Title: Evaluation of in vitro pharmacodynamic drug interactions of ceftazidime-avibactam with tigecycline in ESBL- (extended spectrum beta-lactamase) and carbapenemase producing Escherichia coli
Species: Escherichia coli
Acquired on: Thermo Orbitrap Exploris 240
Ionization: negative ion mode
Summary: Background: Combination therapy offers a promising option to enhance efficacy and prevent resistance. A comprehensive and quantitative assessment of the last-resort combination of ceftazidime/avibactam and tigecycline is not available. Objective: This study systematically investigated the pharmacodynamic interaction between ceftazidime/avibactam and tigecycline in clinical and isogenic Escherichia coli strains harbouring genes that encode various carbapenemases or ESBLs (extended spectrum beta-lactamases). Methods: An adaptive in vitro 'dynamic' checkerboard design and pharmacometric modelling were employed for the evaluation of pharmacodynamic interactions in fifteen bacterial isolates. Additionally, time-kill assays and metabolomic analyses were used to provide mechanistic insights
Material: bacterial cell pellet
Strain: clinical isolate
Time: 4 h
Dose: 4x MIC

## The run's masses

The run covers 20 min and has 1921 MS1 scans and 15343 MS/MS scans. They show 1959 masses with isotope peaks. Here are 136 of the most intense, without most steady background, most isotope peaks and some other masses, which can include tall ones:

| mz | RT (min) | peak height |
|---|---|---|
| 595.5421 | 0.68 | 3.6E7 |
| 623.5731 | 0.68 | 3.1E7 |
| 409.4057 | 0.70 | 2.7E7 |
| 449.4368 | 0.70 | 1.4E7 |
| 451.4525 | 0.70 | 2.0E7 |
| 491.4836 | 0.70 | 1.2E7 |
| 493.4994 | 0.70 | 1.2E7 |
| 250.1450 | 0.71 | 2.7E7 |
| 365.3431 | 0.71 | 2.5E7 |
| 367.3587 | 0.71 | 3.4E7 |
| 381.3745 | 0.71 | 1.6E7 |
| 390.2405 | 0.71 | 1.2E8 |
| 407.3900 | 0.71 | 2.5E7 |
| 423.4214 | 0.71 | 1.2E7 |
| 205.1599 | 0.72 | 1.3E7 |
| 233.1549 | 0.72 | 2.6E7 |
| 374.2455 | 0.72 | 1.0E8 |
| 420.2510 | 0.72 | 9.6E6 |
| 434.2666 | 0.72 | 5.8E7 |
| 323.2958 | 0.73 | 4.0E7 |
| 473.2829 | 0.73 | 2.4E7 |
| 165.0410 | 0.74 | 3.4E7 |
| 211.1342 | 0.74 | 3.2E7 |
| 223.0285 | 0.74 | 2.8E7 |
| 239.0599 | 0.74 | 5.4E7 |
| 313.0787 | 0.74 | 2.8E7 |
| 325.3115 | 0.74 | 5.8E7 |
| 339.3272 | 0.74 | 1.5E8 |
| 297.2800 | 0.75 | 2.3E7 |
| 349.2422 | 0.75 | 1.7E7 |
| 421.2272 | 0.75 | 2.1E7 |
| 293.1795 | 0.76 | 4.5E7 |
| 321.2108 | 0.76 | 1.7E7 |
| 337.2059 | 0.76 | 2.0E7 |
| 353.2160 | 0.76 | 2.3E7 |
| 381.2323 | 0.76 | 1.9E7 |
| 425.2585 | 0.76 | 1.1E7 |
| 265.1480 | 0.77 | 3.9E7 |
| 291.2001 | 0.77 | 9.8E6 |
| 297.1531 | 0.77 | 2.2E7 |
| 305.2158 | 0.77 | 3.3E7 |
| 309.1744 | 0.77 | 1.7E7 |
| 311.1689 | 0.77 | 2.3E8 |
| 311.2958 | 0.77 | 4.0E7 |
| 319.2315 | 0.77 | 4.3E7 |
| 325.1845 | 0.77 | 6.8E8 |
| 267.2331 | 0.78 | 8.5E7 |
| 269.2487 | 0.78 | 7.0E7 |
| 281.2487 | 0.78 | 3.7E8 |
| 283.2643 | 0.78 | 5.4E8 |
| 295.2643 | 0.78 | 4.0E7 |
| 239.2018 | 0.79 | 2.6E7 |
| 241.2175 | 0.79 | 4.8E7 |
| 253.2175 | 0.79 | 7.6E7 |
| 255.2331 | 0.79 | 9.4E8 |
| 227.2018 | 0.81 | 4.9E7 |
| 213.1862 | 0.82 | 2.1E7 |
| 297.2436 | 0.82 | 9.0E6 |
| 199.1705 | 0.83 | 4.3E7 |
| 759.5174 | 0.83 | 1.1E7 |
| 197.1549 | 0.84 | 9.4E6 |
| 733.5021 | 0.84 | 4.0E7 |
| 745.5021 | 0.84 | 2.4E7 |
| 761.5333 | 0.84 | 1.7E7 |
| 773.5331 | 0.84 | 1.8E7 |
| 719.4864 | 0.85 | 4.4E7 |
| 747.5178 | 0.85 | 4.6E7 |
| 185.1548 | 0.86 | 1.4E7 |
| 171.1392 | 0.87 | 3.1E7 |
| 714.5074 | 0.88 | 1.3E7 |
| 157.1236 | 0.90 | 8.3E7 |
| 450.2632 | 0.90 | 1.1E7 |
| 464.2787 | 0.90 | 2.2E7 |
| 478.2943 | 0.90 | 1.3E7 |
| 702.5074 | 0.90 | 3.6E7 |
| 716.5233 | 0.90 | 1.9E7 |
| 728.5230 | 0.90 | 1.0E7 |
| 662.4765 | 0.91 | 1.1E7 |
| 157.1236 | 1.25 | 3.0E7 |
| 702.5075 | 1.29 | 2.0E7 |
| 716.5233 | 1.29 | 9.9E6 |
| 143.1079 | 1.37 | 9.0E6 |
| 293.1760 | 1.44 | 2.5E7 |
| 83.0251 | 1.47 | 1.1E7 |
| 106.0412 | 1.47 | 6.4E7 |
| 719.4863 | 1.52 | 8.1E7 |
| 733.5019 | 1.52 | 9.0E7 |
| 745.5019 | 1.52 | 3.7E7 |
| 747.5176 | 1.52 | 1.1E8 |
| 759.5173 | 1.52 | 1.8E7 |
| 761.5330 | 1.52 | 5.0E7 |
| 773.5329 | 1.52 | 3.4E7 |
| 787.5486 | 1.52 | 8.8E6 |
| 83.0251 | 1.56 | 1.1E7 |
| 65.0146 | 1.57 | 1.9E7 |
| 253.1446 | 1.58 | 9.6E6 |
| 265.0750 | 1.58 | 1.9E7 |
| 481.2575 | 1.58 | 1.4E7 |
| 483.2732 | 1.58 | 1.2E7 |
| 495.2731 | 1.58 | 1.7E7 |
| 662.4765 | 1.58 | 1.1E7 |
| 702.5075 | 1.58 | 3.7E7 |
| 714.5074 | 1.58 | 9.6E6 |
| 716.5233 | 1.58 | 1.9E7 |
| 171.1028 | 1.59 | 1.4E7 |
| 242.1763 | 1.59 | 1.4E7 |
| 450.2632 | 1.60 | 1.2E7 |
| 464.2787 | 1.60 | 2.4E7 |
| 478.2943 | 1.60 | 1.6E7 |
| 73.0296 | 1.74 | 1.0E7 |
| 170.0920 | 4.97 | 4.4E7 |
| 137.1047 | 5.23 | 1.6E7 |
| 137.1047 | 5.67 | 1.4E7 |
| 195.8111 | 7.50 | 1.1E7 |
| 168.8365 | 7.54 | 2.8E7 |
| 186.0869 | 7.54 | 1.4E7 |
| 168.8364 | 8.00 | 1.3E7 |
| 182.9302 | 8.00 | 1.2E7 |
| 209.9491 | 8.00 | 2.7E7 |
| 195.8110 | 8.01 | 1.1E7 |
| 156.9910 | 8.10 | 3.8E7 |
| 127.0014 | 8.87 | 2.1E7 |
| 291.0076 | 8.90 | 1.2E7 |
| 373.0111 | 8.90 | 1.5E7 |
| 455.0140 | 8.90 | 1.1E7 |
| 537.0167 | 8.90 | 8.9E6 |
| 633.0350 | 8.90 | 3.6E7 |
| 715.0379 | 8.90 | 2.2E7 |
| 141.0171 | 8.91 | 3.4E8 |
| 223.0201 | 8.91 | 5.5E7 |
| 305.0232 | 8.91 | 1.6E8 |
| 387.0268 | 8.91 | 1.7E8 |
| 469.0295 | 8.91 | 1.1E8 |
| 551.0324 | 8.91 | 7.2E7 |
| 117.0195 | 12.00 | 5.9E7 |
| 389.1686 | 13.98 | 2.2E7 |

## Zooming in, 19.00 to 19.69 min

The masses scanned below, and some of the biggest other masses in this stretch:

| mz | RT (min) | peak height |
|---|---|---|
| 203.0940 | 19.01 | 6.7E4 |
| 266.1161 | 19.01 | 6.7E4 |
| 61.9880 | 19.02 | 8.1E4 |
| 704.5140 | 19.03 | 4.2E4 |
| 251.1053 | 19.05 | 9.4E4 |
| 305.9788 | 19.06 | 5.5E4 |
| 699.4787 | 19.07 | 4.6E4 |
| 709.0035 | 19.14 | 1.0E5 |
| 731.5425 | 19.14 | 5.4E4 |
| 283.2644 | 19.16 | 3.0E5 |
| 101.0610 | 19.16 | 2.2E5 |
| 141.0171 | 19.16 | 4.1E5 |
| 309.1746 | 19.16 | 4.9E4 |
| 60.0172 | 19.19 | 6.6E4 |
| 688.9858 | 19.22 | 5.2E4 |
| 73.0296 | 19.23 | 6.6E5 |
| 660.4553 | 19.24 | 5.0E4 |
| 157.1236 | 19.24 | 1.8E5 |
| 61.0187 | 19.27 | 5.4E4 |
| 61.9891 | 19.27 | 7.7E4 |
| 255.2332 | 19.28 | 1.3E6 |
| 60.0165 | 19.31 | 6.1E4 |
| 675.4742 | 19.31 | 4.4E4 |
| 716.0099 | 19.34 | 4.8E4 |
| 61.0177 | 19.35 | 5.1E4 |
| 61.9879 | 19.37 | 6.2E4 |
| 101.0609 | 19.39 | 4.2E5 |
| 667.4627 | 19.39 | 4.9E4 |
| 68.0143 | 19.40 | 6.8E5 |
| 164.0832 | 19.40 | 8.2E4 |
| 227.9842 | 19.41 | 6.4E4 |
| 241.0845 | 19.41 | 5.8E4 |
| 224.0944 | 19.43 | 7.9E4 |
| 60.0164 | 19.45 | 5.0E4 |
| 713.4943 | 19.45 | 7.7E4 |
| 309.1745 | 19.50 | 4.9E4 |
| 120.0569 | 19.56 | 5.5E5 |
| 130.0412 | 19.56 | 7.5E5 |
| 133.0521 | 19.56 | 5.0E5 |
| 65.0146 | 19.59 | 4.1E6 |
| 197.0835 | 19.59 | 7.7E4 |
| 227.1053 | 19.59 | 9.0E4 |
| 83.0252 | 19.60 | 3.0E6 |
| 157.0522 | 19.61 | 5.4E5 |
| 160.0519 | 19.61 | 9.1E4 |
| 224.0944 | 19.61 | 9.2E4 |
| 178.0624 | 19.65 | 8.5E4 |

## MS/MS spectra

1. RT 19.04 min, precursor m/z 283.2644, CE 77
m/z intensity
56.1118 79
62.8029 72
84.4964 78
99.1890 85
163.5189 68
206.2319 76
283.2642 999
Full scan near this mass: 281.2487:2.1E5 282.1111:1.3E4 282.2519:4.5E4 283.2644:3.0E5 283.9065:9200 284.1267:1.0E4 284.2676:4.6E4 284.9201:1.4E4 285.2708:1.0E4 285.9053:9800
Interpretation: Ion formula C18H35O2-; adduct and structure open. A better scan would help confirm this.

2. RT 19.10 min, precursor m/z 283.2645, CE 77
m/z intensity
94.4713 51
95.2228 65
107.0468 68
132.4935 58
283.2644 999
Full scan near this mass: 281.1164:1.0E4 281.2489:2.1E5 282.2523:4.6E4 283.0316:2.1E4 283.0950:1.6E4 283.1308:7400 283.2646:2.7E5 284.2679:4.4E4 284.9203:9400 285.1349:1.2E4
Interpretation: Ion formula C18H35O2-; adduct and structure open. A better scan would help confirm this.

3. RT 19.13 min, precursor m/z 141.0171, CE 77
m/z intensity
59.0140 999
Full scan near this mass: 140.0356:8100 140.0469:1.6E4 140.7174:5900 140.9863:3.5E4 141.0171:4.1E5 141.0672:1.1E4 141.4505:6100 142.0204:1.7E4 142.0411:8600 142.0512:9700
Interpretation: Tentative composition C4H6NaO4-. This ion alone may not settle the call. Confidence 0.84.
Fragment ions:
59.0140: C2H3O2- (C2H3NaO2 lost)

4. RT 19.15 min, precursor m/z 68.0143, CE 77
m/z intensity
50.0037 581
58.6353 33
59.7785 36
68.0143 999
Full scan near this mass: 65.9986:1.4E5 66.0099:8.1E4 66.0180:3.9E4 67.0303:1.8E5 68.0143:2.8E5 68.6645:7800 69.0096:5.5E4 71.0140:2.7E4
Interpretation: Likely formula C3H3NO ([M-H]-, ion C3H2NO-). A better scan would help confirm this. Confidence 0.86.
Fragment ions:
50.0037: C3N- (H2O lost)
68.0143: C3H2NO- precursor

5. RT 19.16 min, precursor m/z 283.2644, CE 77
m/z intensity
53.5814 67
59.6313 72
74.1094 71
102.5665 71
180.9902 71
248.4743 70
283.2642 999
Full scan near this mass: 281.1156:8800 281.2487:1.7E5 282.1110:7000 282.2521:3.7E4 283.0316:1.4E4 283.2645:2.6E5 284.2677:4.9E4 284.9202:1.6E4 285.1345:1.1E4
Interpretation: Tentative composition C18H35O2-. A better scan would help confirm this.

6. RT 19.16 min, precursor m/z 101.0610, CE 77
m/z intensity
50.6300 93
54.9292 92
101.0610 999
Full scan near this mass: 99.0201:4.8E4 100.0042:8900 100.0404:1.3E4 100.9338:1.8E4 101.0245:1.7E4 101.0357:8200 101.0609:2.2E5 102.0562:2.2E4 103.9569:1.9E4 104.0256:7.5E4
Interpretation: Ion formula C5H9O2-; adduct and structure open. A better scan would help confirm this.

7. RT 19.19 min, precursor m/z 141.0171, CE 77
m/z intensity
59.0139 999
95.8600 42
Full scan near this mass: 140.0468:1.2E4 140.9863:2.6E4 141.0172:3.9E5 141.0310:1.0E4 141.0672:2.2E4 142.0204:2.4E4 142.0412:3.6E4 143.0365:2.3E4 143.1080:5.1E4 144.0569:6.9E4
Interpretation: Tentative composition C4H6NaO4-. This ion alone may not settle the call. Confidence 0.80.
Fragment ions:
59.0139: C2H3O2- (C2H3NaO2 lost)

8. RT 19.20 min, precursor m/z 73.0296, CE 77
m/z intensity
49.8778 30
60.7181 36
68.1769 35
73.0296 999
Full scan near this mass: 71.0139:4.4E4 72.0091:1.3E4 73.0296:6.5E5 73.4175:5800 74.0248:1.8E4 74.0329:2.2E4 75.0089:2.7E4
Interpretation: Ion formula C3H5O2-; adduct and structure open. A better scan would help confirm this.

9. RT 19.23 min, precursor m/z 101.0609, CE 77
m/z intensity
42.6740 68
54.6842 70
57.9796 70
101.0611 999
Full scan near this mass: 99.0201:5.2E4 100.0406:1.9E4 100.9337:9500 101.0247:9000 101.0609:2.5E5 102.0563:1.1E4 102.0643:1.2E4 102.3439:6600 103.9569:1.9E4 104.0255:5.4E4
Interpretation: Ion formula C5H9O2-; adduct and structure open. A better scan would help confirm this.

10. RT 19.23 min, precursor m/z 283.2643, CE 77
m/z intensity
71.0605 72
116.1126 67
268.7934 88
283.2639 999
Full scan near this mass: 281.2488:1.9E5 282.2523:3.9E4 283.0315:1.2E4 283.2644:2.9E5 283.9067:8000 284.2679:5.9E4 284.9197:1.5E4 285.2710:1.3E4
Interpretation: Ion formula C18H35O2-; adduct and structure open.

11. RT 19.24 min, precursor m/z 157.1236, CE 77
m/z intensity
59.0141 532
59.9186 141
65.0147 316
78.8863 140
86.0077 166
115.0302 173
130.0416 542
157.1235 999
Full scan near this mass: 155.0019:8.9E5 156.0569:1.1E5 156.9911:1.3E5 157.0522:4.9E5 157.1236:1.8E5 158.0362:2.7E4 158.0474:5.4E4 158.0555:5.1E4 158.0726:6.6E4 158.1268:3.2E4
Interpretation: Likely formula C9H18O2 ([M-H]-, ion C9H17O2-). The spectrum may be mixed.

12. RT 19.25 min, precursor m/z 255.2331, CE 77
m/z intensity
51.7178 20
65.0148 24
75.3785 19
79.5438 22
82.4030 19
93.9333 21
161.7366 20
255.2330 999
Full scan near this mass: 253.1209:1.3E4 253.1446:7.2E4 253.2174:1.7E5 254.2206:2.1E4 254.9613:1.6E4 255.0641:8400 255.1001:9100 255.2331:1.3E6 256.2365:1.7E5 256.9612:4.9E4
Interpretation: Tentative composition C16H31O2-. A better scan would help confirm this.

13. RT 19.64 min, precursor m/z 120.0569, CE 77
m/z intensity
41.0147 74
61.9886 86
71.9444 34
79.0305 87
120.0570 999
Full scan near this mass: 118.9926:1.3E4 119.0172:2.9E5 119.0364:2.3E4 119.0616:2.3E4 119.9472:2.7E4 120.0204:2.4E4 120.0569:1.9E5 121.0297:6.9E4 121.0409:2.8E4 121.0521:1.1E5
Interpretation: Ion formula C6H6N3-; adduct and structure open. Confidence 0.97.
Fragment ions:
79.0305: C4H3N2- (C2H3N lost)
120.0570: C6H6N3- precursor

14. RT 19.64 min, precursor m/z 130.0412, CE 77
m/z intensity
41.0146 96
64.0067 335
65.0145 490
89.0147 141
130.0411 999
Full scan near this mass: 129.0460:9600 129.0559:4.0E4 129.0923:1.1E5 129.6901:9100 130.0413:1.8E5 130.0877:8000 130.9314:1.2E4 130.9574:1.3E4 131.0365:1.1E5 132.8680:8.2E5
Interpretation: Likely formula C7H5N3 ([M-H]-, ion C7H4N3-). Confidence 0.97.
Fragment ions:
64.0067: C3N2-•
65.0145: C3HN2- (C4H3N lost)
130.0411: C7H4N3- precursor
Possible structures for C7H5N3 [M-H]- (probability):
(4-iminocyclohexa-2,5-dien-1-ylidene)cyanamide, N#CN=C1C=CC(=N)C=C1, p=5%
2-methylprop-1-ene-1,1,3-tricarbonitrile, CC(CC#N)=C(C#N)C#N, p=5%
Cc1[nH]c(C#N)cc1C#N (in silico), p=4%
other, p=86%

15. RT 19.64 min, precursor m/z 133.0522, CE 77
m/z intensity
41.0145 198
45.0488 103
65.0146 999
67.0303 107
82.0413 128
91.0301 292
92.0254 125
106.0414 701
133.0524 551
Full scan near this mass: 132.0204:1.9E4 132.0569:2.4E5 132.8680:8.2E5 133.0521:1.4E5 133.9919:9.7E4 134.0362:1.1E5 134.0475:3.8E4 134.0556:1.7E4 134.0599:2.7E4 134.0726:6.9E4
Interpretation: Ion formula C6H5N4-; adduct and structure open. Confidence 1.00.
Fragment ions:
65.0146: C3HN2- (C3H4N2 lost)
67.0303: C3H3N2- (C3H2N2 lost)
91.0301: C5H3N2- (CH2N2 lost)
92.0254: C4H2N3- (C2H3N lost)
106.0414: C5H4N3- (HCN lost)
133.0524: C6H5N4- precursor

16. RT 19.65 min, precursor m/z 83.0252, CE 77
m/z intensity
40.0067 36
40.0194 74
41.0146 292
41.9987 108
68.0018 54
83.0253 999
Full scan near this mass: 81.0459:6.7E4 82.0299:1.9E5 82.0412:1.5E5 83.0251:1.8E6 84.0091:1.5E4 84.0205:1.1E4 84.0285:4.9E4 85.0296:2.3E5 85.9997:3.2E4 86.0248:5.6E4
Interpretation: Ion formula C3H3N2O-; adduct and structure open. Confidence 1.00.
Fragment ions:
40.0194: C2H2N- (HNCO lost)
41.9987: CNO- (C2H3N lost)
68.0018: C2N2O-•
83.0253: C3H3N2O- precursor

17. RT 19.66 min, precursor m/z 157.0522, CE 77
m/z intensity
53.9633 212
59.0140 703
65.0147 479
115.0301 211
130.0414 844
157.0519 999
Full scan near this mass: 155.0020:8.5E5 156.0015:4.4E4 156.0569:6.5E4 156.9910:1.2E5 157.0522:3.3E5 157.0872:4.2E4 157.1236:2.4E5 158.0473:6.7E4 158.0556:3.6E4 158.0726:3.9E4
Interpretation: Likely formula C8H6N4 ([M-H]-, ion C8H5N4-). Confidence 0.93.
Fragment ions:
65.0147: C3HN2- (C5H4N2 lost)
130.0414: C7H4N3- (HCN lost)
157.0519: C8H5N4- precursor
Possible structures for C8H6N4 [M-H]- (probability):
[3-(cyanoamino)phenyl]cyanamide, N#CNc1cccc(NC#N)c1, p=6%
[2-(cyanoamino)phenyl]cyanamide, N#CNc1ccccc1NC#N, p=6%
quinoxaline-2,3-diimine, N=C1N=c2ccccc2=NC1=N, p=5%
[4-(cyanoamino)phenyl]cyanamide, N#CNc1ccc(NC#N)cc1, p=4%
other, p=79%

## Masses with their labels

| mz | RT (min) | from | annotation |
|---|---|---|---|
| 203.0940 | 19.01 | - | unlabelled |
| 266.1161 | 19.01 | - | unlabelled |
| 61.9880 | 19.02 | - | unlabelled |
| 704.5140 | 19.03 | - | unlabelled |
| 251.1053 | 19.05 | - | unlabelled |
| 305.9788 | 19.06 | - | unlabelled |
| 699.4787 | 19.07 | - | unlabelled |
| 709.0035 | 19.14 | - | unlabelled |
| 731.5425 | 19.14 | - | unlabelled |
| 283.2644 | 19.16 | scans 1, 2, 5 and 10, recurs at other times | probably C18H35O2- (perhaps background, or a peak's tail) |
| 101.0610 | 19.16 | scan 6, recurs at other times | probably C5H9O2- (perhaps background, or a peak's tail) |
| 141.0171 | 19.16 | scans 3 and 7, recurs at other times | tentatively C4H6NaO4- (perhaps background, or a peak's tail) |
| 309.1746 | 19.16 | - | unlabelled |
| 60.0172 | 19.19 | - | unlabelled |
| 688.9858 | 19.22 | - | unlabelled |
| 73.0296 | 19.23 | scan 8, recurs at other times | probably C3H5O2- (perhaps background, or a peak's tail) |
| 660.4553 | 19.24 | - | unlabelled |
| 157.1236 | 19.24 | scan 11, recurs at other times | probably C9H18O2 [M-H]- (the spectrum may be mixed) (perhaps background, or a peak's tail) |
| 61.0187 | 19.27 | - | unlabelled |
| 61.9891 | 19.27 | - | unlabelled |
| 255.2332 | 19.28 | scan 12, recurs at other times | tentatively C16H31O2- (perhaps background, or a peak's tail) |
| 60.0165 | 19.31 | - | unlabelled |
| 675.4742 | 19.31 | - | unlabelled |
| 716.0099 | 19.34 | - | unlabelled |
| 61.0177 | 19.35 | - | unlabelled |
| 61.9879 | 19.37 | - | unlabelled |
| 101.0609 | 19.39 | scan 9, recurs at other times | probably C5H9O2- (perhaps background, or a peak's tail) |
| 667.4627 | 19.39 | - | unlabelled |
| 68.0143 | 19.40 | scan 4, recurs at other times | probably C3H3NO [M-H]- (perhaps background, or a peak's tail) |
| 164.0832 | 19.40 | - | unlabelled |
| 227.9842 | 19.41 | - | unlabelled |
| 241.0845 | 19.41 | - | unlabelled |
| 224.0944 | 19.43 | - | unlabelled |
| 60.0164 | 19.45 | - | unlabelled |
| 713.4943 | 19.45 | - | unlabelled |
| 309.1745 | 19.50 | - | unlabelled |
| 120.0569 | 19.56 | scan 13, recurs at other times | C6H6N3- (perhaps background, or a peak's tail) |
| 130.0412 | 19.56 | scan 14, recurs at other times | probably C7H5N3 [M-H]- (perhaps background, or a peak's tail) |
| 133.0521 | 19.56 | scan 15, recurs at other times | C6H5N4- (perhaps background, or a peak's tail) |
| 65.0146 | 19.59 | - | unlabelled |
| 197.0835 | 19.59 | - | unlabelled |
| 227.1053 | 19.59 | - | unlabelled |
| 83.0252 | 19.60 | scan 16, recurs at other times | C3H3N2O- (perhaps background, or a peak's tail) |
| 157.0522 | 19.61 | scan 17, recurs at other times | probably C8H6N4 [M-H]- (perhaps background, or a peak's tail) |
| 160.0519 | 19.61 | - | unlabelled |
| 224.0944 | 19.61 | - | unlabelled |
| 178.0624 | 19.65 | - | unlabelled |